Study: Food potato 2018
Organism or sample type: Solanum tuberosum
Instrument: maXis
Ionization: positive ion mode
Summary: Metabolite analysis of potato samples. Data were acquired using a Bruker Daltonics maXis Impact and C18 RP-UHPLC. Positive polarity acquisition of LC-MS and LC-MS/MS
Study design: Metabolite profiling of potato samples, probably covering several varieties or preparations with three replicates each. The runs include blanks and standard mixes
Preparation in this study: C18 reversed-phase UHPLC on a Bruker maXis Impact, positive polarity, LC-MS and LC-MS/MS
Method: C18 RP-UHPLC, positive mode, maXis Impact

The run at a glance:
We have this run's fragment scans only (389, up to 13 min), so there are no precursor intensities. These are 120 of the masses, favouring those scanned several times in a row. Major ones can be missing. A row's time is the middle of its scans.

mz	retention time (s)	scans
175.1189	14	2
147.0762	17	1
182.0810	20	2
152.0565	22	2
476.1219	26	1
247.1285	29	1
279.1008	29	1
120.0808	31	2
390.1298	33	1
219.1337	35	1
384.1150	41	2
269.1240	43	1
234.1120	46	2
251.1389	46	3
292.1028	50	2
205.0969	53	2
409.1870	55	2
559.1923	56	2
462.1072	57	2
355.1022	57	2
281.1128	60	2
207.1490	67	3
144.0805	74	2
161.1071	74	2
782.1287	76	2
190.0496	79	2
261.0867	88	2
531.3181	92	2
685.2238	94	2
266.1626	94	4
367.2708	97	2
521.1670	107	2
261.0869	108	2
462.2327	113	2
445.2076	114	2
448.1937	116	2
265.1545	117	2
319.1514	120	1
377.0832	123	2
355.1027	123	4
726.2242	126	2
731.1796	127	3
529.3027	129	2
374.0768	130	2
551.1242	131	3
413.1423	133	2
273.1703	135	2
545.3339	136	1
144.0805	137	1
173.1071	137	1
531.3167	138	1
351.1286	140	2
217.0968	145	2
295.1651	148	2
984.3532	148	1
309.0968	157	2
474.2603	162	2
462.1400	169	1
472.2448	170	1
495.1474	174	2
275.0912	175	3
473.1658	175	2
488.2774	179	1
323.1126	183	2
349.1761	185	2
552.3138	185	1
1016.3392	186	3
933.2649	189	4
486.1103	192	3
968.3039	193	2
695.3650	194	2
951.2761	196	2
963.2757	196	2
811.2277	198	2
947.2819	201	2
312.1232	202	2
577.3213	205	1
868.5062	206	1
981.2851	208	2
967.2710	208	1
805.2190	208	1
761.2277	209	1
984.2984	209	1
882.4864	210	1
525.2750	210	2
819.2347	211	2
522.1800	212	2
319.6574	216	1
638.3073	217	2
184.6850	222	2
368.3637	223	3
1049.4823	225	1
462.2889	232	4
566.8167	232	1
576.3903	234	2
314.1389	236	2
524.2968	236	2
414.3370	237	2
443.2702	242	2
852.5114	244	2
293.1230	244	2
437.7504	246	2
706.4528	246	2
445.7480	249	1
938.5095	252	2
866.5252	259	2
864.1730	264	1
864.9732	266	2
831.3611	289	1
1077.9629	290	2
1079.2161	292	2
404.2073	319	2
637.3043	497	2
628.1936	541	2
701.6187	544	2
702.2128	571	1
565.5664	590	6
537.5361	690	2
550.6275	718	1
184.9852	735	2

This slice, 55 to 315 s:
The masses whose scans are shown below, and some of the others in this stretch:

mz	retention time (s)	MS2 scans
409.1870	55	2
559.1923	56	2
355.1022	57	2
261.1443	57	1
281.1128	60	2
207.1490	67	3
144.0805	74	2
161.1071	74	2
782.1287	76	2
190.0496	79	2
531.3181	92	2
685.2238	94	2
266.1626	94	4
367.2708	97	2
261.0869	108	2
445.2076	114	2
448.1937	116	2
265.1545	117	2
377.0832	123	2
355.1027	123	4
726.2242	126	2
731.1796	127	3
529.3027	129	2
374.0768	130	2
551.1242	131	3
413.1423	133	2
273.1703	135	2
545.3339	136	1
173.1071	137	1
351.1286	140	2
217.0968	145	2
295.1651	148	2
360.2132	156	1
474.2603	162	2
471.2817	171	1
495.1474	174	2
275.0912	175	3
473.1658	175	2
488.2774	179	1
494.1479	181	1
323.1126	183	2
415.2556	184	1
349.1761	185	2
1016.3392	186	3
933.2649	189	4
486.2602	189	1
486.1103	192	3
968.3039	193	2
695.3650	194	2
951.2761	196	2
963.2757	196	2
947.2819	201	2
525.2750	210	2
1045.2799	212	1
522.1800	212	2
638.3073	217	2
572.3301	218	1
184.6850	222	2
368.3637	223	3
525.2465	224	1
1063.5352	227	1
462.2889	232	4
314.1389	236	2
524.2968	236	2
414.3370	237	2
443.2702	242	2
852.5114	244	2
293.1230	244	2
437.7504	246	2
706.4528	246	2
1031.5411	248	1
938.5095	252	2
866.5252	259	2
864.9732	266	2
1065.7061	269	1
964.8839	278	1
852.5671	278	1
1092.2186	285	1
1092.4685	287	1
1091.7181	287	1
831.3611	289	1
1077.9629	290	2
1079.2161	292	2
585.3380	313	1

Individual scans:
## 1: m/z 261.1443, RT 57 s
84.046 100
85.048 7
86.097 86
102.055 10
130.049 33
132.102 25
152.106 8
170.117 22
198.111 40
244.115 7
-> Best ion formula, uncertain: C11H21N2O5+. This spectrum alone may not be enough to confirm it.
Assigned peaks:
86.097 C5H12N+
102.055 C4H8NO2+
130.049 C5H8NO3+
132.102 C6H14NO2+
170.117 C9H16NO2+

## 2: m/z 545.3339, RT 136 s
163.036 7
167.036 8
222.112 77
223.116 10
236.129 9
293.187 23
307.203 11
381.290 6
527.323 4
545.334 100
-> Likely formula C29H44N4O6 ([M+H]+, ion C29H45N4O6+). Likely class: Phenols.
Assigned peaks:
222.112 C12H16NO3+
293.187 C19H23N3+•
307.203 C20H25N3+•
381.290 C25H37N2O+
527.323 C29H43N4O5+
545.334 precursor

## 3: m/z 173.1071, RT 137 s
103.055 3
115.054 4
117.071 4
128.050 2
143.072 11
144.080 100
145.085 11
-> Composition C11H13N2+; not identified further. Likely class: Indoles and derivatives.
Assigned peaks:
143.072 C10H9N+•
144.080 C10H10N+

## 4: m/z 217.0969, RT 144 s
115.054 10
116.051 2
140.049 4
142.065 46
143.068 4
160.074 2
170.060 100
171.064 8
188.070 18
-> Likely formula C12H12N2O2 ([M+H]+, ion C12H13N2O2+).
Assigned peaks:
115.054 C9H7+
142.065 C10H8N+
170.060 C11H8NO+
188.070 C11H10NO2+
Chance of each structure for C12H12N2O2 [M+H]+:
0.10 2,3,4,5-tetrahydro-1H-pyrido[4,3-b]indole-6-carboxylic acid, O=C(O)c1cccc2c3c([nH]c12)CCNC3
0.90 other

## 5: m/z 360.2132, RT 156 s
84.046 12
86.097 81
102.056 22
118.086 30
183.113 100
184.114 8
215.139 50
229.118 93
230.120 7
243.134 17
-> Likely formula C16H29N3O6 ([M+H]+, ion C16H30N3O6+).
Assigned peaks:
102.056 C4H8NO2+
118.086 C5H12NO2+
183.113 C9H15N2O2+
215.139 C10H19N2O3+
229.118 C10H17N2O4+
243.134 C11H19N2O4+
Chance of each structure for C16H29N3O6 [M+H]+:
0.11 Ile-Glu-Val, CCC(C)C(N)C(=O)NC(CCC(=O)O)C(=O)NC(C(=O)O)C(C)C
0.06 Leu-Glu-Val, CC(C)CC(N)C(=O)NC(CCC(=O)O)C(=O)NC(C(=O)O)C(C)C
0.83 other

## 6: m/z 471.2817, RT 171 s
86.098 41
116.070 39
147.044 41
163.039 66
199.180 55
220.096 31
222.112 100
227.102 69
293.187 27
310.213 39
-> Likely formula C22H38N4O7 ([M+H]+, ion C22H39N4O7+).
Assigned peaks:
116.070 C5H10NO2+
147.044 C9H7O2+
163.039 C9H7O3+
199.180 C11H23N2O+
220.096 C12H14NO3+
222.112 C12H16NO3+
227.102 C10H15N2O4+
310.213 C16H28N3O3+
Chance of each structure for C22H38N4O7 [M+H]+:
0.04 CC(C)CC(N)C(=O)NC(CC(C)C)C(=O)NC(CCC(=O)O)C(=O)N1CCCC1C(=O)O (in silico)
0.04 CCC(C)C(NC(=O)C(N)CC(C)C)C(=O)NC(CCC(=O)O)C(=O)N1CCCC1C(=O)O (in silico)
0.03 CCC(C)C(N)C(=O)NC(CC(C)C)C(=O)NC(CCC(=O)O)C(=O)N1CCCC1C(=O)O (in silico)
0.89 other

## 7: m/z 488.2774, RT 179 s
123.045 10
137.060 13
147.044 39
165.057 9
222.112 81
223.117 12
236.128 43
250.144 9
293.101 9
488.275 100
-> Composition C26H38N3O6+; not identified further. Likely class: Phenols.
Assigned peaks:
137.060 C8H9O2+
147.044 C9H7O2+
165.057 C12H7N+•
222.112 C12H16NO3+
236.128 C13H18NO3+
250.144 C14H20NO3+
488.275 precursor

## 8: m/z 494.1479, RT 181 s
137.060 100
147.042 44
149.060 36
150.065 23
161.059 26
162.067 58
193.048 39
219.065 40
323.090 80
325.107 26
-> Best ion formula, uncertain: C23H28NO9S+.
Assigned peaks:
137.060 C8H9O2+
149.060 C9H9O2+
161.059 C10H9O2+
162.067 C10H10O2+•
193.048 C10H9O4+
219.065 C12H11O4+
323.090 C19H15O5+
325.107 C19H17O5+

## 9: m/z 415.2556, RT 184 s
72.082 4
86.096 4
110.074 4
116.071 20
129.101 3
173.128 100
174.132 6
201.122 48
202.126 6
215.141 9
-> Likely formula C19H34N4O6 ([M+H]+, ion C19H35N4O6+).
Assigned peaks:
116.071 C5H10NO2+
173.128 C8H17N2O2+
201.122 C9H17N2O3+
Chance of each structure for C19H34N4O6 [M+H]+:
0.06 CC(C)CC(NC(=O)C(N)CO)C(=O)NC(C(=O)N1CCCC1C(=O)O)C(C)C (in silico)
0.05 CCC(C)C(NC(=O)C(N)CO)C(=O)NC(C(=O)N1CCCC1C(=O)O)C(C)C (in silico)
0.89 other

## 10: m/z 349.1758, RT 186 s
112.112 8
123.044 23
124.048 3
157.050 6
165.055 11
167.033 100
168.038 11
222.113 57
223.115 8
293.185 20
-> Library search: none. Tentative formulas, best first: C18H25N2O5+, score 0.77. Top candidate: [M+H]+ of C18H24N2O5. Under C18H25N2O5+: fragment formulas: 293.185 C16H25N2O3+, 222.113 C12H16NO3+, 167.033 C8H7O4+, 165.055 C9H9O3+, 157.050 C7H9O4+, 123.044 C7H7O2+, 112.112 C7H14N+.

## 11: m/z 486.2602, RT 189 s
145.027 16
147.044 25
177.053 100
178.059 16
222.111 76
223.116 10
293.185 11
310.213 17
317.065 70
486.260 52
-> Likely formula C26H35N3O6 ([M+H]+, ion C26H36N3O6+).
Assigned peaks:
147.044 C9H7O2+
177.053 C8H7N3O2+•
293.185 C16H25N2O3+
310.213 C16H28N3O3+
317.065 C14H11N3O6+•
486.260 precursor
Chance of each structure for C26H35N3O6 [M+H]+:
0.17 COc1cc(C=CC(=O)NCCCCNCCCNC(=O)CCc2ccc(O)c(O)c2)ccc1O (in silico)
0.83 other

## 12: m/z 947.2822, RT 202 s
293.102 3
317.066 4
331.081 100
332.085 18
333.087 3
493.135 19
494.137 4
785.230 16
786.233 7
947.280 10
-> Composition C44H51O23+; not identified further. Likely class: Flavonoids.
Assigned peaks:
317.066 C16H13O7+
331.081 C17H15O7+
493.135 C23H25O12+
785.230 C38H41O18+
947.280 precursor

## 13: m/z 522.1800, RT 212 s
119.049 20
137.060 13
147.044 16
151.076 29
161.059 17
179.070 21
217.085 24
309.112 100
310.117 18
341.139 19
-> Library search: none. No formula scored well. Small ions: 151.076 C9H11O2+, 137.060 C8H9O2+.

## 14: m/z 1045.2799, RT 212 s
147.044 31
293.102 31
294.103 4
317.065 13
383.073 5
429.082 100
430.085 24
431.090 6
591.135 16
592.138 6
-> Composition C48H53O26+; not identified further. Likely class: Flavonoids.
Assigned peaks:
147.044 C9H7O2+
293.102 C15H17O6+
317.065 C16H13O7+
429.082 C21H17O10+
591.135 C27H27O15+

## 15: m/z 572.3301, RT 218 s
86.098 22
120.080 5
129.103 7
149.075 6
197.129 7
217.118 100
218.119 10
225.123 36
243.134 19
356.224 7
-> Likely formula C26H45N5O9 ([M+H]+, ion C26H46N5O9+).
Assigned peaks:
120.080 C8H10N+
129.103 C6H13N2O+
197.129 C10H17N2O2+
217.118 C9H17N2O4+
225.123 C11H17N2O3+
243.134 C11H19N2O4+

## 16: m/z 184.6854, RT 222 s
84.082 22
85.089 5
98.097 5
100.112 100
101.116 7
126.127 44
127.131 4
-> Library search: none. No formula scored well.

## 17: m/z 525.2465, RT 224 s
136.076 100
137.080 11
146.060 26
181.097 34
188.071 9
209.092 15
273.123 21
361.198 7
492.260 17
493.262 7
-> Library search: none. No formula scored well. Small ions: 136.076 C8H10NO+.

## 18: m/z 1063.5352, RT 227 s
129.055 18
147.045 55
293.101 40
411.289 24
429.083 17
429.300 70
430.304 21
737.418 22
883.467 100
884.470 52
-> Likely formula C51H84O24 ([M+H-H2O]+, ion C51H83O23+). This scan alone may not settle the call.
Assigned peaks:
129.055 C6H9O3+
147.045 C9H7O2+
293.101 C15H17O6+
411.289 C27H39O3+
429.083 C21H17O10+
429.300 C27H41O4+
737.418 C32H65O18+
883.467 C45H71O17+

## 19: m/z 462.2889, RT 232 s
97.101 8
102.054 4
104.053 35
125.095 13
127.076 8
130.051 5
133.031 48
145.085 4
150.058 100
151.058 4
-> Best ion formula, uncertain: C23H44NO6S+.
Assigned peaks:
97.101 C7H13+
102.054 C4H8NO2+
104.053 C4H10NS+
125.095 C8H13O+
127.076 C7H11O2+
133.031 C5H9O2S+
150.058 C5H12NO2S+
151.058 C9H11S+

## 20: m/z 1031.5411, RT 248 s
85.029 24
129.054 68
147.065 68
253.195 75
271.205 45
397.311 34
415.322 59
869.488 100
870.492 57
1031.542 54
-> Composition C51H83O21+; not identified further. Likely class: Steroids and steroid derivatives.
Assigned peaks:
129.054 C6H9O3+
147.065 C6H11O4+
253.195 C19H25+
271.205 C19H27O+
397.311 C27H41O2+
415.322 C27H43O3+
869.488 C45H73O16+
1031.542 precursor

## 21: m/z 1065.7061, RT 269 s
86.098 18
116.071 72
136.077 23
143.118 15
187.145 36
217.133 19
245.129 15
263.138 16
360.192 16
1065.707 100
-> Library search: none. No formula scored well. Small ions: 143.118 C7H15N2O+, 116.071 C5H10NO2+.

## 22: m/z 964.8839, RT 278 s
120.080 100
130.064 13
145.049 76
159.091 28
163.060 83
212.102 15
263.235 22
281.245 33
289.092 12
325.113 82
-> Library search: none. No formula scored well. Small ions: 159.091 C10H11N2+, 120.080 C8H10N+.

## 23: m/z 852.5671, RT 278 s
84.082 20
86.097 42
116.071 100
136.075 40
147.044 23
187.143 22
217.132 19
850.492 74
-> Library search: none. No formula scored well. Small ions: 136.075 C8H10NO+, 116.071 C5H10NO2+.

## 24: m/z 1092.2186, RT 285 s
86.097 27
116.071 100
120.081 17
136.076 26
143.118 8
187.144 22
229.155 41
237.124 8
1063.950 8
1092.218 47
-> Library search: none. No formula scored well. Small ions: 143.118 C7H15N2O+, 136.076 C8H10NO+, 120.081 C8H10N+, 116.071 C5H10NO2+.

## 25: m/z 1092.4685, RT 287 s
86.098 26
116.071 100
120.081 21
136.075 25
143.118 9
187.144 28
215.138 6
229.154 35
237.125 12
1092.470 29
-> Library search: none. No formula scored well. Small ions: 143.118 C7H15N2O+, 120.081 C8H10N+, 116.071 C5H10NO2+.

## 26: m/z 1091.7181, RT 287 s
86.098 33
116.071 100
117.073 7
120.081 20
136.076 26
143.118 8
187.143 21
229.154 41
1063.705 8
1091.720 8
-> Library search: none. No formula scored well. Small ions: 143.118 C7H15N2O+, 136.076 C8H10NO+, 120.081 C8H10N+, 116.071 C5H10NO2+.

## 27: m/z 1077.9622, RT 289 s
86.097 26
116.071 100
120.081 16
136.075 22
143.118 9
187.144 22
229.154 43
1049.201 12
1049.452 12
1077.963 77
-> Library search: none. No formula scored well. Small ions: 143.118 C7H15N2O+, 120.081 C8H10N+, 116.071 C5H10NO2+, 86.097 C5H12N+.

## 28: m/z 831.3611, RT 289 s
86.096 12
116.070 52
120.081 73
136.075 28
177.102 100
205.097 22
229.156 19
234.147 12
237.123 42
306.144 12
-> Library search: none. No formula scored well. Small ions: 120.081 C8H10N+, 116.070 C5H10NO2+, 86.096 C5H12N+.

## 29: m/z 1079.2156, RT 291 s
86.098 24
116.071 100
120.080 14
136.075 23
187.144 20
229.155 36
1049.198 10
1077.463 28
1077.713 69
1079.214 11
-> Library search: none. No formula scored well. Small ions: 120.080 C8H10N+, 116.071 C5H10NO2+.

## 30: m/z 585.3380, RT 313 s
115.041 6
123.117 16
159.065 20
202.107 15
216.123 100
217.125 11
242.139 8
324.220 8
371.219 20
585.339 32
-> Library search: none. No formula scored well. Small ions: 159.065 C7H11O4+, 123.117 C9H15+.

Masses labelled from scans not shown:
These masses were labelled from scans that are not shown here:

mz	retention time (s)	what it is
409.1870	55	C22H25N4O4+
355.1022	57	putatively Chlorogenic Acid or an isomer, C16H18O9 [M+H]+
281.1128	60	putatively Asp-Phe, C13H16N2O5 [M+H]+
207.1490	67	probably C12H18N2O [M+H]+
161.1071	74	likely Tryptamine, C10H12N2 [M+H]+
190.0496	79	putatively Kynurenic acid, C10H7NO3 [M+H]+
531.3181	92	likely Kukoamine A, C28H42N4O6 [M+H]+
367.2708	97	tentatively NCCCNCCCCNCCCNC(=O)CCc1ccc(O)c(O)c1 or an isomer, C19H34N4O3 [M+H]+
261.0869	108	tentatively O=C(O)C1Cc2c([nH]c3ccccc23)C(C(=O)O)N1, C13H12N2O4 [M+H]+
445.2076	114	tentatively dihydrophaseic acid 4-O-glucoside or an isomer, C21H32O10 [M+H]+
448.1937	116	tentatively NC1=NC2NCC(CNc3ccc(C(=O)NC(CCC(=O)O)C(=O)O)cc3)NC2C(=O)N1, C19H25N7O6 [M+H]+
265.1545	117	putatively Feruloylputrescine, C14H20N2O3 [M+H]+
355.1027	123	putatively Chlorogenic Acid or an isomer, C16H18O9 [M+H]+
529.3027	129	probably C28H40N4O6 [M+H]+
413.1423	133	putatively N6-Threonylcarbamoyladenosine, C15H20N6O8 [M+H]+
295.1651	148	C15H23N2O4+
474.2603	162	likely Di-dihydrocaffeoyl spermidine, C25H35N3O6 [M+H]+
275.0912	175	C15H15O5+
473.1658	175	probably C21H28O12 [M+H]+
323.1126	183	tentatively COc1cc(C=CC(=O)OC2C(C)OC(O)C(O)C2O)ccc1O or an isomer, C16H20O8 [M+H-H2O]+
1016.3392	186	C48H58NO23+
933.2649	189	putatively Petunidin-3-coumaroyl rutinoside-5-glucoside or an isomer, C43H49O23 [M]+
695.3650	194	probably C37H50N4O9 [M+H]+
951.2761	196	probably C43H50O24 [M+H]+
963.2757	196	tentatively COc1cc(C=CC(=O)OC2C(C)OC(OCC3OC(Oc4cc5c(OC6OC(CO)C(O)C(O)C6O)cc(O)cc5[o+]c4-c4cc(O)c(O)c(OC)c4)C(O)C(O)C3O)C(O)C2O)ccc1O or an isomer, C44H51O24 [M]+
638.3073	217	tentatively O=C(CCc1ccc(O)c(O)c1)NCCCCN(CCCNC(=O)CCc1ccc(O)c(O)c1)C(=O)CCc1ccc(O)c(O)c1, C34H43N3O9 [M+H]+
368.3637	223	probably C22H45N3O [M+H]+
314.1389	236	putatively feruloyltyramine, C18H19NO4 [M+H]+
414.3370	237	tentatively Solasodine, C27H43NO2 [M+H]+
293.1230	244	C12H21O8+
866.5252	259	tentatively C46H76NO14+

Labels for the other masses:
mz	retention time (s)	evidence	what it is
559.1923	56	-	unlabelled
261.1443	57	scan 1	tentatively C11H21N2O5+
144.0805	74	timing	probably [M+H-NH3]+ of the molecule that gives 161.1071 (likely Tryptamine)
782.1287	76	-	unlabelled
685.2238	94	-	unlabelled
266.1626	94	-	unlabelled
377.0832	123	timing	probably [M+Na]+ of the molecule that gives 355.1027 (putatively Chlorogenic Acid or an isomer)
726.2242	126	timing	probably [2M+NH4]+ of the molecule that gives 355.1027 (putatively Chlorogenic Acid or an isomer)
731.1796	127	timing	probably [2M+Na]+ of the molecule that gives 355.1027 (putatively Chlorogenic Acid or an isomer)
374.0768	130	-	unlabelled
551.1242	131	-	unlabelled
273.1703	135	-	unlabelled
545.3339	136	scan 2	probably C29H44N4O6 [M+H]+
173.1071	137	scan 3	C11H13N2+
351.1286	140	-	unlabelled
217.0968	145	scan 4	probably C12H12N2O2 [M+H]+
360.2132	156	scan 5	probably C16H29N3O6 [M+H]+
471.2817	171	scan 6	probably C22H38N4O7 [M+H]+
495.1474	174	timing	probably [M+Na]+ of the molecule that gives 473.1658 (C21H28O12)
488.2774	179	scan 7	C26H38N3O6+
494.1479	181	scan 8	tentatively C23H28NO9S+
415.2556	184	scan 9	probably C19H34N4O6 [M+H]+
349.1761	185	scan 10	unlabelled
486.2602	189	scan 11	probably C26H35N3O6 [M+H]+
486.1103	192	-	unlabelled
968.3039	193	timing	probably [M+NH4]+ of the molecule that gives 951.2761 (C43H50O24)
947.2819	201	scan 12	C44H51O23+
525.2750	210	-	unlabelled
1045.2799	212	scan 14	C48H53O26+
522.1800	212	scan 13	unlabelled
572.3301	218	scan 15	probably C26H45N5O9 [M+H]+
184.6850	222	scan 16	unlabelled
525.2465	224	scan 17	unlabelled
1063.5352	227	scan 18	probably C51H84O24 [M+H-H2O]+
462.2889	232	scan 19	tentatively C23H44NO6S+
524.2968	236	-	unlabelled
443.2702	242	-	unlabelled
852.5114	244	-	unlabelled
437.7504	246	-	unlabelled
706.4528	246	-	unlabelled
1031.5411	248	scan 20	C51H83O21+
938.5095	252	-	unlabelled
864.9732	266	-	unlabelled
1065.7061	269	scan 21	unlabelled
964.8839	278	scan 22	unlabelled
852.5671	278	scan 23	unlabelled
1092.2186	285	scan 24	unlabelled
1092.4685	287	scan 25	unlabelled
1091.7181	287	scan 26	unlabelled
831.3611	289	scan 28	unlabelled
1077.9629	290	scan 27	unlabelled
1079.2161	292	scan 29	unlabelled
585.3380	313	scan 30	unlabelled

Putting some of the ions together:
- At 74 s, 2 masses probably come from one molecule, likely Tryptamine (C10H12N2): 161.1071 [M+H]+ and 144.0805 [M+H-NH3]+.
- At 123 s, 4 masses probably come from one molecule, putatively Chlorogenic Acid or an isomer (C16H18O9): 355.1027 [M+H]+, 377.0832 [M+Na]+, 731.1796 [2M+Na]+ and 726.2242 [2M+NH4]+.
- At 175 s, 2 masses probably come from one molecule, C21H28O12: 473.1658 [M+H]+ and 495.1474 [M+Na]+.
- At 196 s, 2 masses probably come from one molecule, C43H50O24: 951.2761 [M+H]+ and 968.3039 [M+NH4]+.